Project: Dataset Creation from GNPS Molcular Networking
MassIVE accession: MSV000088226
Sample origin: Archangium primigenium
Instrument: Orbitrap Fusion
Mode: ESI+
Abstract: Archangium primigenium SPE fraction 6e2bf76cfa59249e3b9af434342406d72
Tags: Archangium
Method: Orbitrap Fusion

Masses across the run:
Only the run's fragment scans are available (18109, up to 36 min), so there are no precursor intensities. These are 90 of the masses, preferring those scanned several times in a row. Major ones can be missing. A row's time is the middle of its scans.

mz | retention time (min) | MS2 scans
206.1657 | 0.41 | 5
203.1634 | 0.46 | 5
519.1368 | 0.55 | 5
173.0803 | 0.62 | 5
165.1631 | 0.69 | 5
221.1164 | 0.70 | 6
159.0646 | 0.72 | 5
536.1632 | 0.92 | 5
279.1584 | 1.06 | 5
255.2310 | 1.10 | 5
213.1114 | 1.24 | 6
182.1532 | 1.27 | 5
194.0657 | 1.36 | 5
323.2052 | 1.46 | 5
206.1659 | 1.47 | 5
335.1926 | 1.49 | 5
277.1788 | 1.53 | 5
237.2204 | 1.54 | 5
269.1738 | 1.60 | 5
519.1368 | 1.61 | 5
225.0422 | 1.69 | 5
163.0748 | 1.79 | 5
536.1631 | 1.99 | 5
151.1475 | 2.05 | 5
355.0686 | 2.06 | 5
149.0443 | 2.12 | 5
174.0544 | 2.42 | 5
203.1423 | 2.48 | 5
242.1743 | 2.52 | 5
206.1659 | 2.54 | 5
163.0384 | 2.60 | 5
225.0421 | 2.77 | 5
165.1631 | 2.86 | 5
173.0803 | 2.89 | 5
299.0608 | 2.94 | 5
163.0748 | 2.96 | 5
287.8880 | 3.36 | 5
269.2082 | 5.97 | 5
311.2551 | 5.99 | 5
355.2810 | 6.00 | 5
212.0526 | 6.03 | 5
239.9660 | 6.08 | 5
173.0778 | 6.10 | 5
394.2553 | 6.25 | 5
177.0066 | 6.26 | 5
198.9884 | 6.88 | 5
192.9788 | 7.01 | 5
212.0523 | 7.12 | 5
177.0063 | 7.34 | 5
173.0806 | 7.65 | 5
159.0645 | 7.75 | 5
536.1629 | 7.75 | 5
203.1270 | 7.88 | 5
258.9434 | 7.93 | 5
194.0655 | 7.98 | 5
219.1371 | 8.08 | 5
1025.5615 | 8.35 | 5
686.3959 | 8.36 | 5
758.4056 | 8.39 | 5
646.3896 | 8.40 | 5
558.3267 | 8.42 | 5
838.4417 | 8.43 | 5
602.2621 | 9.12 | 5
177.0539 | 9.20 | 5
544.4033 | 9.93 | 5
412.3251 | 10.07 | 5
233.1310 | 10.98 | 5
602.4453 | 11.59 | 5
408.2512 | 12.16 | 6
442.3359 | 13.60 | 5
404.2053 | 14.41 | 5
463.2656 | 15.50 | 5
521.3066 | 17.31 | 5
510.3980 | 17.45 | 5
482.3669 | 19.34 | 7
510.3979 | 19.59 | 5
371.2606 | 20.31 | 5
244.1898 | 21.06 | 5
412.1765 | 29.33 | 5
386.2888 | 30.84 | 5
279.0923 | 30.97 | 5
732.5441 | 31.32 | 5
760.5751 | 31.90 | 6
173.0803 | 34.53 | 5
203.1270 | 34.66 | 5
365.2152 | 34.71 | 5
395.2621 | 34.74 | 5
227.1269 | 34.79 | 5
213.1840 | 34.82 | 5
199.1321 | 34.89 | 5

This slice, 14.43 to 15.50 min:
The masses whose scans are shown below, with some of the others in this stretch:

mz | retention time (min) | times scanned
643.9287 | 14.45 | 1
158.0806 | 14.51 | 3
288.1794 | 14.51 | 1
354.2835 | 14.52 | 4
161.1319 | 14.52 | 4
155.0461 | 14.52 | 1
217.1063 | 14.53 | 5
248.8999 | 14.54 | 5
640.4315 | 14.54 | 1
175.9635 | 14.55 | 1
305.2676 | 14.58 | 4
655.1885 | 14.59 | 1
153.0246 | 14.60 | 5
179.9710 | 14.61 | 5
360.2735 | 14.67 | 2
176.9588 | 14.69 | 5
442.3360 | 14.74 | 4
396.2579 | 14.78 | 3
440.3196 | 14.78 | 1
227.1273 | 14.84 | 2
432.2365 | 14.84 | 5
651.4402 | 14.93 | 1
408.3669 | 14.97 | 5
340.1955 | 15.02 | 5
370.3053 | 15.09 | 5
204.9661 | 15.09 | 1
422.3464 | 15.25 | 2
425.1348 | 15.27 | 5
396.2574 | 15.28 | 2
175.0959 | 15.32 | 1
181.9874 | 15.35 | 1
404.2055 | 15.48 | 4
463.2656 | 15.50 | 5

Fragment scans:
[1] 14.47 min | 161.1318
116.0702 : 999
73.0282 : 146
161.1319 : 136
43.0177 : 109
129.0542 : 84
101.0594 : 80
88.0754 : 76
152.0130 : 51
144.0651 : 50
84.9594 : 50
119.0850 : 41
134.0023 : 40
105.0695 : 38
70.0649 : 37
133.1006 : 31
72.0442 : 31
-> The ion is C12H17+. This ion alone may not settle the call. Much of the strong signal is not assigned to this ion.

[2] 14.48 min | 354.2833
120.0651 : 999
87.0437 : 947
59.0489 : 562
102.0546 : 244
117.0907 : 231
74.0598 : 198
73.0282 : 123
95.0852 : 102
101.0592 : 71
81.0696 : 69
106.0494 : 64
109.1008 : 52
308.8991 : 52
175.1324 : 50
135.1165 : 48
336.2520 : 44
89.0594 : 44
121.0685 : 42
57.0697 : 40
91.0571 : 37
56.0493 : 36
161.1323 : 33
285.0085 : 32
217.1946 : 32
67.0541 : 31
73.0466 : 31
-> Best ion formula, uncertain: C17H40NO6+. This scan alone may not settle the call.
Assigned peaks: m/z 175.1324 C9H19O3+; m/z 135.1165 C10H15+; m/z 117.0907 C6H13O2+; m/z 109.1008 C8H13+; m/z 101.0592 C5H9O2+; m/z 95.0852 C7H11+; m/z 89.0594 C4H9O2+; m/z 87.0437 C4H7O2+; m/z 81.0696 C6H9+; m/z 73.0282 C3H5O2+; m/z 59.0489 C3H7O+; m/z 57.0697 C4H9+

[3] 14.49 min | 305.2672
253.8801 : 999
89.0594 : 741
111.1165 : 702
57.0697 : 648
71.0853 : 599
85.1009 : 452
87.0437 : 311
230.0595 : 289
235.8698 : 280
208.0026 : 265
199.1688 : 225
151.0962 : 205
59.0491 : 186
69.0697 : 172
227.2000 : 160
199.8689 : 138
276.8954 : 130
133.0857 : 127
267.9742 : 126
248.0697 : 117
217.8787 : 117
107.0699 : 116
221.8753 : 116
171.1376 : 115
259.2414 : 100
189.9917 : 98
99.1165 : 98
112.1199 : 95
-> Likely formula C17H36O4 ([M+H]+, ion C17H37O4+). Class: Organooxygen compounds.
Possible structures for C17H36O4 [M+H]+ (probability): 2-[2-(2-undecoxyethoxy)ethoxy]ethanol, CCCCCCCCCCCOCCOCCOCCO 0.16; not listed 0.84
Assigned peaks: m/z 227.2000 C14H27O2+; m/z 151.0962 C6H15O4+; m/z 111.1165 C8H15+; m/z 107.0699 C4H11O3+; m/z 99.1165 C7H15+; m/z 87.0437 C4H7O2+; m/z 85.1009 C6H13+; m/z 71.0853 C5H11+; m/z 69.0697 C5H9+; m/z 59.0491 C3H7O+; m/z 57.0697 C4H9+

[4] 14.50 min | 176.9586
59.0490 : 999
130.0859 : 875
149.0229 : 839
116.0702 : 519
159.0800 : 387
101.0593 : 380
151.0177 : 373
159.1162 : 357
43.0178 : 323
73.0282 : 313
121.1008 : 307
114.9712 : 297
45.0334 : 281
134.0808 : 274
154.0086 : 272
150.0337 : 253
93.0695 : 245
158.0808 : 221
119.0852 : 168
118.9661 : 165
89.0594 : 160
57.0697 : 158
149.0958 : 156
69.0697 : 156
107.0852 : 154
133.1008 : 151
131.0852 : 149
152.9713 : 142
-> No formula scored well. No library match.

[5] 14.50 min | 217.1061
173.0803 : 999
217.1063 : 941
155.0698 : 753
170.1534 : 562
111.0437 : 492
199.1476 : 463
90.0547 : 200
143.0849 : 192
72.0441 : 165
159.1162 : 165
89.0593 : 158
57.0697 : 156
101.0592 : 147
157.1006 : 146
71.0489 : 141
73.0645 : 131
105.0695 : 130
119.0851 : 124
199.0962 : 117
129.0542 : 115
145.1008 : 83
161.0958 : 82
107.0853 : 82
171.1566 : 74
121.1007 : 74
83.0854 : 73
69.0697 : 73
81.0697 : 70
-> Best ion formula, uncertain: C10H17O5+.
Possible structures for C10H16O5 [M+H]+ (probability): Lactone G (AA-DEG), O=C1CCCCC(=O)OCCOCCO1 0.10; not listed 0.90
Assigned peaks: m/z 217.1063 precursor; m/z 199.0962 C10H15O4+ (loss of H2O); m/z 173.0803 C8H13O4+ (loss of C2H4O); m/z 155.0698 C8H11O3+ (loss of C2H6O2); m/z 129.0542 C6H9O3+ (loss of C4H8O2); m/z 121.1007 C9H13+ (loss of CH4O5); m/z 119.0851 C9H11+; m/z 111.0437 C6H7O2+; m/z 107.0853 C8H11+; m/z 105.0695 C8H9+; m/z 101.0592 C5H9O2+; m/z 89.0593 C4H9O2+; m/z 83.0854 C6H11+; m/z 81.0697 C6H9+; m/z 73.0645 C4H9O+; m/z 71.0489 C4H7O+; m/z 69.0697 C5H9+; m/z 57.0697 C4H9+

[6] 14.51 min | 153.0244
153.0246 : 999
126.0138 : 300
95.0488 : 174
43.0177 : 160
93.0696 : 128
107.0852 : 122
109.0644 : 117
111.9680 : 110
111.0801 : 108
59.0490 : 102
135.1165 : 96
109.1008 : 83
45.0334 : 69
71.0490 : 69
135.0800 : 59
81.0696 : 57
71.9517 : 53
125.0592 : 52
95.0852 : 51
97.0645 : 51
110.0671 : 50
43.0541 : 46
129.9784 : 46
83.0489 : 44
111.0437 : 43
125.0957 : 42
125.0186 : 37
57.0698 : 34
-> Precursor loses HCN to 126.0138. No formula scored well. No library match.

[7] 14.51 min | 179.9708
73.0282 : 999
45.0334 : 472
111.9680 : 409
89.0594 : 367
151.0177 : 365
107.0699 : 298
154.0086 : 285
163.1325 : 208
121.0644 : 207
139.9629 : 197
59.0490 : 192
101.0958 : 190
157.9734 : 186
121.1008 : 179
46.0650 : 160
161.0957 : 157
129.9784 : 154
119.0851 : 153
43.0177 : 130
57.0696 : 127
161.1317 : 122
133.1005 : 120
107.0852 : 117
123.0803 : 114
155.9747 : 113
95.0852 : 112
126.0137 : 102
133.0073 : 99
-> Small ions: 43.0177 C2H3O+. No formula scored well. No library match.

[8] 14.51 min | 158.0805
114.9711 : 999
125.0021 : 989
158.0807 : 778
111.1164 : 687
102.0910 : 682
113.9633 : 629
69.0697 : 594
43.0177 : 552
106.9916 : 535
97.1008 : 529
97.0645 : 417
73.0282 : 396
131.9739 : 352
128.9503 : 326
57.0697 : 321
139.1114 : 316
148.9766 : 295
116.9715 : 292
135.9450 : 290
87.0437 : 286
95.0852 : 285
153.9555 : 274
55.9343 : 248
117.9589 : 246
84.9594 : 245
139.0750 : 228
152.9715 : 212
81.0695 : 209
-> Best ion formula, uncertain: C7H12NO3+. This spectrum alone may not be enough to confirm it.

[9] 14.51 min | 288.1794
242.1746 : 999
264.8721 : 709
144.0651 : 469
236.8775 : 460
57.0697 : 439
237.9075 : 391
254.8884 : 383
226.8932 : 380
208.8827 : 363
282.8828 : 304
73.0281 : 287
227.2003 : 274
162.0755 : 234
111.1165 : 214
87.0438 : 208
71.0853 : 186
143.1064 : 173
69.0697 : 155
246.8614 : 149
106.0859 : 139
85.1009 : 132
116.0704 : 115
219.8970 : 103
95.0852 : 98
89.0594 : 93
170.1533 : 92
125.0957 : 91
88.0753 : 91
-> Likely formula C14H25NO5 ([M+H]+, ion C14H26NO5+).
Assigned peaks: m/z 242.1746 C13H24NO3+ (loss of CH2O2); m/z 170.1533 C10H20NO+; m/z 162.0755 C6H12NO4+; m/z 144.0651 C6H10NO3+; m/z 143.1064 C8H15O2+; m/z 125.0957 C8H13O+; m/z 116.0704 C5H10NO2+; m/z 111.1165 C8H15+; m/z 106.0859 C4H12NO2+; m/z 95.0852 C7H11+; m/z 89.0594 C4H9O2+; m/z 88.0753 C4H10NO+; m/z 87.0438 C4H7O2+; m/z 85.1009 C6H13+; m/z 73.0281 C3H5O2+; m/z 71.0853 C5H11+; m/z 69.0697 C5H9+; m/z 57.0697 C4H9+

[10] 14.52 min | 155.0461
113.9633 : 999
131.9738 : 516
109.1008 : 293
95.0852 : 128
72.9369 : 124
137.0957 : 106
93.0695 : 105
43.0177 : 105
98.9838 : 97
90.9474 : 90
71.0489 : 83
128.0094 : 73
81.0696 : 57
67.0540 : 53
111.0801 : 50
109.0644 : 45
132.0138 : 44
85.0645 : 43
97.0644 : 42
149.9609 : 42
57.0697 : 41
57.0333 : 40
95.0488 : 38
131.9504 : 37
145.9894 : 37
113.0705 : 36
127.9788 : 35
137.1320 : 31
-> Best ion formula, uncertain: C4H12O4P+. This spectrum alone may not be enough to confirm it. Much of the strong signal is not assigned to this ion.

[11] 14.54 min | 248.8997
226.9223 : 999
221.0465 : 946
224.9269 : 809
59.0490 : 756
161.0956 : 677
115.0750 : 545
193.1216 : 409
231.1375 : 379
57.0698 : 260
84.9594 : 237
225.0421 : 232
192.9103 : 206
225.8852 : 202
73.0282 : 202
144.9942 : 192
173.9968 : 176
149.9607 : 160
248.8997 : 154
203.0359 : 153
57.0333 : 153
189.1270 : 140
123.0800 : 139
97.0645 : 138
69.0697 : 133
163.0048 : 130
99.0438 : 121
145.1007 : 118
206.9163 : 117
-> No formula scored well. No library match.

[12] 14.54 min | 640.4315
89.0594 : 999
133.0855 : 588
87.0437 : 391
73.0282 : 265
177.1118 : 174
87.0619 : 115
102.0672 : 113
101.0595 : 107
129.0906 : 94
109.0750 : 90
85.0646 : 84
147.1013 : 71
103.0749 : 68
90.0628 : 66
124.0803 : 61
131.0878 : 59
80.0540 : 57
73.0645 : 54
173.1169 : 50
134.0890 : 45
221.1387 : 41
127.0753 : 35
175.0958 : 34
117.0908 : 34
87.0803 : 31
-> Ranked ion formulas (unconfirmed): C35H63NO7P+ 0.70. If right, neutral C35H62NO7P, [M+H]+. Assuming C35H63NO7P+: fragments: 173.1169 C9H17O3+, 147.1013 C7H15O3+, 129.0906 C7H13O2+, 103.0749 C5H11O2+, 101.0595 C5H9O2+, 87.0437 C4H7O2+, 85.0646 C5H9O+, 73.0645 C4H9O+, 73.0282 C3H5O2+. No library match.

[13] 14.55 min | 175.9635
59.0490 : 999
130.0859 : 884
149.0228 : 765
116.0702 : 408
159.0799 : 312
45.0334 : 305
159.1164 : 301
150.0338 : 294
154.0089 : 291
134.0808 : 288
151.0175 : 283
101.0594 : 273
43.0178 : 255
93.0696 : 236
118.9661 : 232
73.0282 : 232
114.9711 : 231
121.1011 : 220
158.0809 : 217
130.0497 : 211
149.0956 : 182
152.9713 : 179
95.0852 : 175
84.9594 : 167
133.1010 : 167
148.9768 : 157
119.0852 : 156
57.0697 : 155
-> No formula scored well. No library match.

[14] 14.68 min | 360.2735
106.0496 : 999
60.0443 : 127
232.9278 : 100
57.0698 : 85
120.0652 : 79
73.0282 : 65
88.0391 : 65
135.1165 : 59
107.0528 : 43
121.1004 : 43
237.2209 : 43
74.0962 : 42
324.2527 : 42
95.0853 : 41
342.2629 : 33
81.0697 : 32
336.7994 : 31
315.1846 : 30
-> Likely formula C19H37NO5 ([M+H]+, ion C19H38NO5+).
Assigned peaks: m/z 324.2527 C19H34NO3+ (loss of 2 H2O); m/z 237.2209 C16H29O+; m/z 135.1165 C10H15+; m/z 121.1004 C9H13+; m/z 120.0652 C4H10NO3+; m/z 106.0496 C3H8NO3+; m/z 95.0853 C7H11+; m/z 88.0391 C3H6NO2+; m/z 74.0962 C4H12N+; m/z 73.0282 C3H5O2+; m/z 60.0443 C2H6NO+; m/z 57.0698 C4H9+

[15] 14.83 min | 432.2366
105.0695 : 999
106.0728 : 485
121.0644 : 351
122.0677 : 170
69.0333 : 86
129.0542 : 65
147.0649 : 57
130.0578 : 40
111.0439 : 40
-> Likely formula C24H30O6 ([M+NH4]+, ion C24H34NO6+).
Assigned peaks: m/z 147.0649 C6H11O4+; m/z 129.0542 C6H9O3+; m/z 121.0644 C8H9O+; m/z 105.0695 C8H9+; m/z 69.0333 C4H5O+

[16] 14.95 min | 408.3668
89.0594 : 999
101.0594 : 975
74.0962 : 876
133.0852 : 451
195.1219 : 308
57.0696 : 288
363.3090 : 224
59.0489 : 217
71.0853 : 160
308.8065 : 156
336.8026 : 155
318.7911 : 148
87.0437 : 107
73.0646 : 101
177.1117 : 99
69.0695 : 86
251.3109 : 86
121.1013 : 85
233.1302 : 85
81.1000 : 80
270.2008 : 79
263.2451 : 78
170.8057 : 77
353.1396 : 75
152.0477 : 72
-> The ion is C22H50NO5+.
Assigned peaks: m/z 363.3090 C20H43O5+ (loss of C2H7N); m/z 195.1219 C8H19O5+; m/z 121.1013 C9H13+; m/z 101.0594 C5H9O2+; m/z 87.0437 C4H7O2+; m/z 73.0646 C4H9O+; m/z 71.0853 C5H11+; m/z 69.0695 C5H9+; m/z 59.0489 C3H7O+; m/z 57.0696 C4H9+

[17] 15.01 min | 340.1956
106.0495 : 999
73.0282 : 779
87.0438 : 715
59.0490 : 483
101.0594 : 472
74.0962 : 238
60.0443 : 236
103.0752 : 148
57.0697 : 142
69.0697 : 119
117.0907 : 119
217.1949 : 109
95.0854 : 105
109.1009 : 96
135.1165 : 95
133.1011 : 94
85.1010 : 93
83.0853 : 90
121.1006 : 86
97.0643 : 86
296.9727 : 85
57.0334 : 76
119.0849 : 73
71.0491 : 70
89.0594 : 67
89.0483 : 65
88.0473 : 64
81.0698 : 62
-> The ion is C14H30NO8+.
Assigned peaks: m/z 135.1165 C10H15+; m/z 121.1006 C9H13+; m/z 119.0849 C9H11+; m/z 117.0907 C6H13O2+; m/z 109.1009 C8H13+; m/z 103.0752 C5H11O2+; m/z 101.0594 C5H9O2+; m/z 97.0643 C6H9O+; m/z 95.0854 C7H11+; m/z 89.0594 C4H9O2+; m/z 87.0438 C4H7O2+; m/z 85.1010 C6H13+; m/z 83.0853 C6H11+; m/z 81.0698 C6H9+; m/z 73.0282 C3H5O2+; m/z 71.0491 C4H7O+; m/z 69.0697 C5H9+; m/z 59.0490 C3H7O+; m/z 57.0697 C4H9+; m/z 57.0334 C3H5O+

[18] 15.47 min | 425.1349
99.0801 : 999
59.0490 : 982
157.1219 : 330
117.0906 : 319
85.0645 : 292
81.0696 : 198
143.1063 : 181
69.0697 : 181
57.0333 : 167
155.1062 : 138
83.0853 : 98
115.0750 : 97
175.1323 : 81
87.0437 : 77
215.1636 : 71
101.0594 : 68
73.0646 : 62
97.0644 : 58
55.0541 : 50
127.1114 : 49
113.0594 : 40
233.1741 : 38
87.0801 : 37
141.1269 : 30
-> Likely formula C22H26O6 ([M+K]+, ion C22H26KO6+). This ion alone may not settle the call.
Assigned peaks: m/z 175.1323 C9H19O3+; m/z 157.1219 C9H17O2+; m/z 155.1062 C9H15O2+; m/z 143.1063 C8H15O2+; m/z 127.1114 C8H15O+; m/z 117.0906 C6H13O2+; m/z 115.0750 C6H11O2+; m/z 101.0594 C5H9O2+; m/z 99.0801 C6H11O+; m/z 97.0644 C6H9O+; m/z 87.0437 C4H7O2+; m/z 85.0645 C5H9O+; m/z 83.0853 C6H11+; m/z 81.0696 C6H9+; m/z 73.0646 C4H9O+; m/z 69.0697 C5H9+; m/z 59.0490 C3H7O+; m/z 57.0333 C3H5O+; m/z 55.0541 C4H7+

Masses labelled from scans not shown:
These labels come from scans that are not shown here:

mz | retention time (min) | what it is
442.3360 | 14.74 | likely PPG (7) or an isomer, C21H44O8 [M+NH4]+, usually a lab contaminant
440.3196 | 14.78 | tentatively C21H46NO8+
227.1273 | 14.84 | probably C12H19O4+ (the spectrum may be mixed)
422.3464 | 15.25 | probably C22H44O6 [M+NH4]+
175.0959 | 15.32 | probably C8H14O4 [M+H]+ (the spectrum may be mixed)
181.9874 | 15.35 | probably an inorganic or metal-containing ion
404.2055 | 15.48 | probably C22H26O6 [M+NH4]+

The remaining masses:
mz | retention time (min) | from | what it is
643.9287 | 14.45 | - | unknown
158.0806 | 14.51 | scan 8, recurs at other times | tentatively C7H12NO3+ (perhaps background, or a peak's tail)
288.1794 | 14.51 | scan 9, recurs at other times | probably C14H25NO5 [M+H]+ (perhaps background, or a peak's tail)
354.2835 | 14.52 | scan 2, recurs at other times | tentatively C17H40NO6+ (perhaps background, or a peak's tail)
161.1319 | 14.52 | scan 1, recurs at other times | probably C12H17+ (the spectrum may be mixed) (perhaps background, or a peak's tail)
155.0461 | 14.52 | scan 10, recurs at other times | tentatively C4H12O4P+ (the spectrum may be mixed) (perhaps background, or a peak's tail)
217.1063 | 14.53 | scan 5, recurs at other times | tentatively C10H17O5+ (perhaps background, or a peak's tail)
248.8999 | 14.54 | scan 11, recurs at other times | unknown (perhaps background, or a peak's tail)
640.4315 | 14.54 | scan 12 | unknown
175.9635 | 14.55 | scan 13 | unknown
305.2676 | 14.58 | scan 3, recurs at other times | probably C17H36O4 [M+H]+ (perhaps background, or a peak's tail)
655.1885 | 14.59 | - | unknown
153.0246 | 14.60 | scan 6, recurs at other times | unknown (perhaps background, or a peak's tail)
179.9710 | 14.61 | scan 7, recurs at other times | unknown (perhaps background, or a peak's tail)
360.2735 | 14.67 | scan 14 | probably C19H37NO5 [M+H]+
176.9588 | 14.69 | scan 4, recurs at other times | unknown (perhaps background, or a peak's tail)
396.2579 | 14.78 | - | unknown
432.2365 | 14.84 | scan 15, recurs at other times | probably C24H30O6 [M+NH4]+ (perhaps background, or a peak's tail)
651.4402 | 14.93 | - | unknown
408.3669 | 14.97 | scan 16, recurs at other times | C22H50NO5+ (perhaps background, or a peak's tail)
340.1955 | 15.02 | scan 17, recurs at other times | C14H30NO8+ (perhaps background, or a peak's tail)
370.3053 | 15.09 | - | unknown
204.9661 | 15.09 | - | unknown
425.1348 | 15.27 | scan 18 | probably C22H26O6 [M+K]+
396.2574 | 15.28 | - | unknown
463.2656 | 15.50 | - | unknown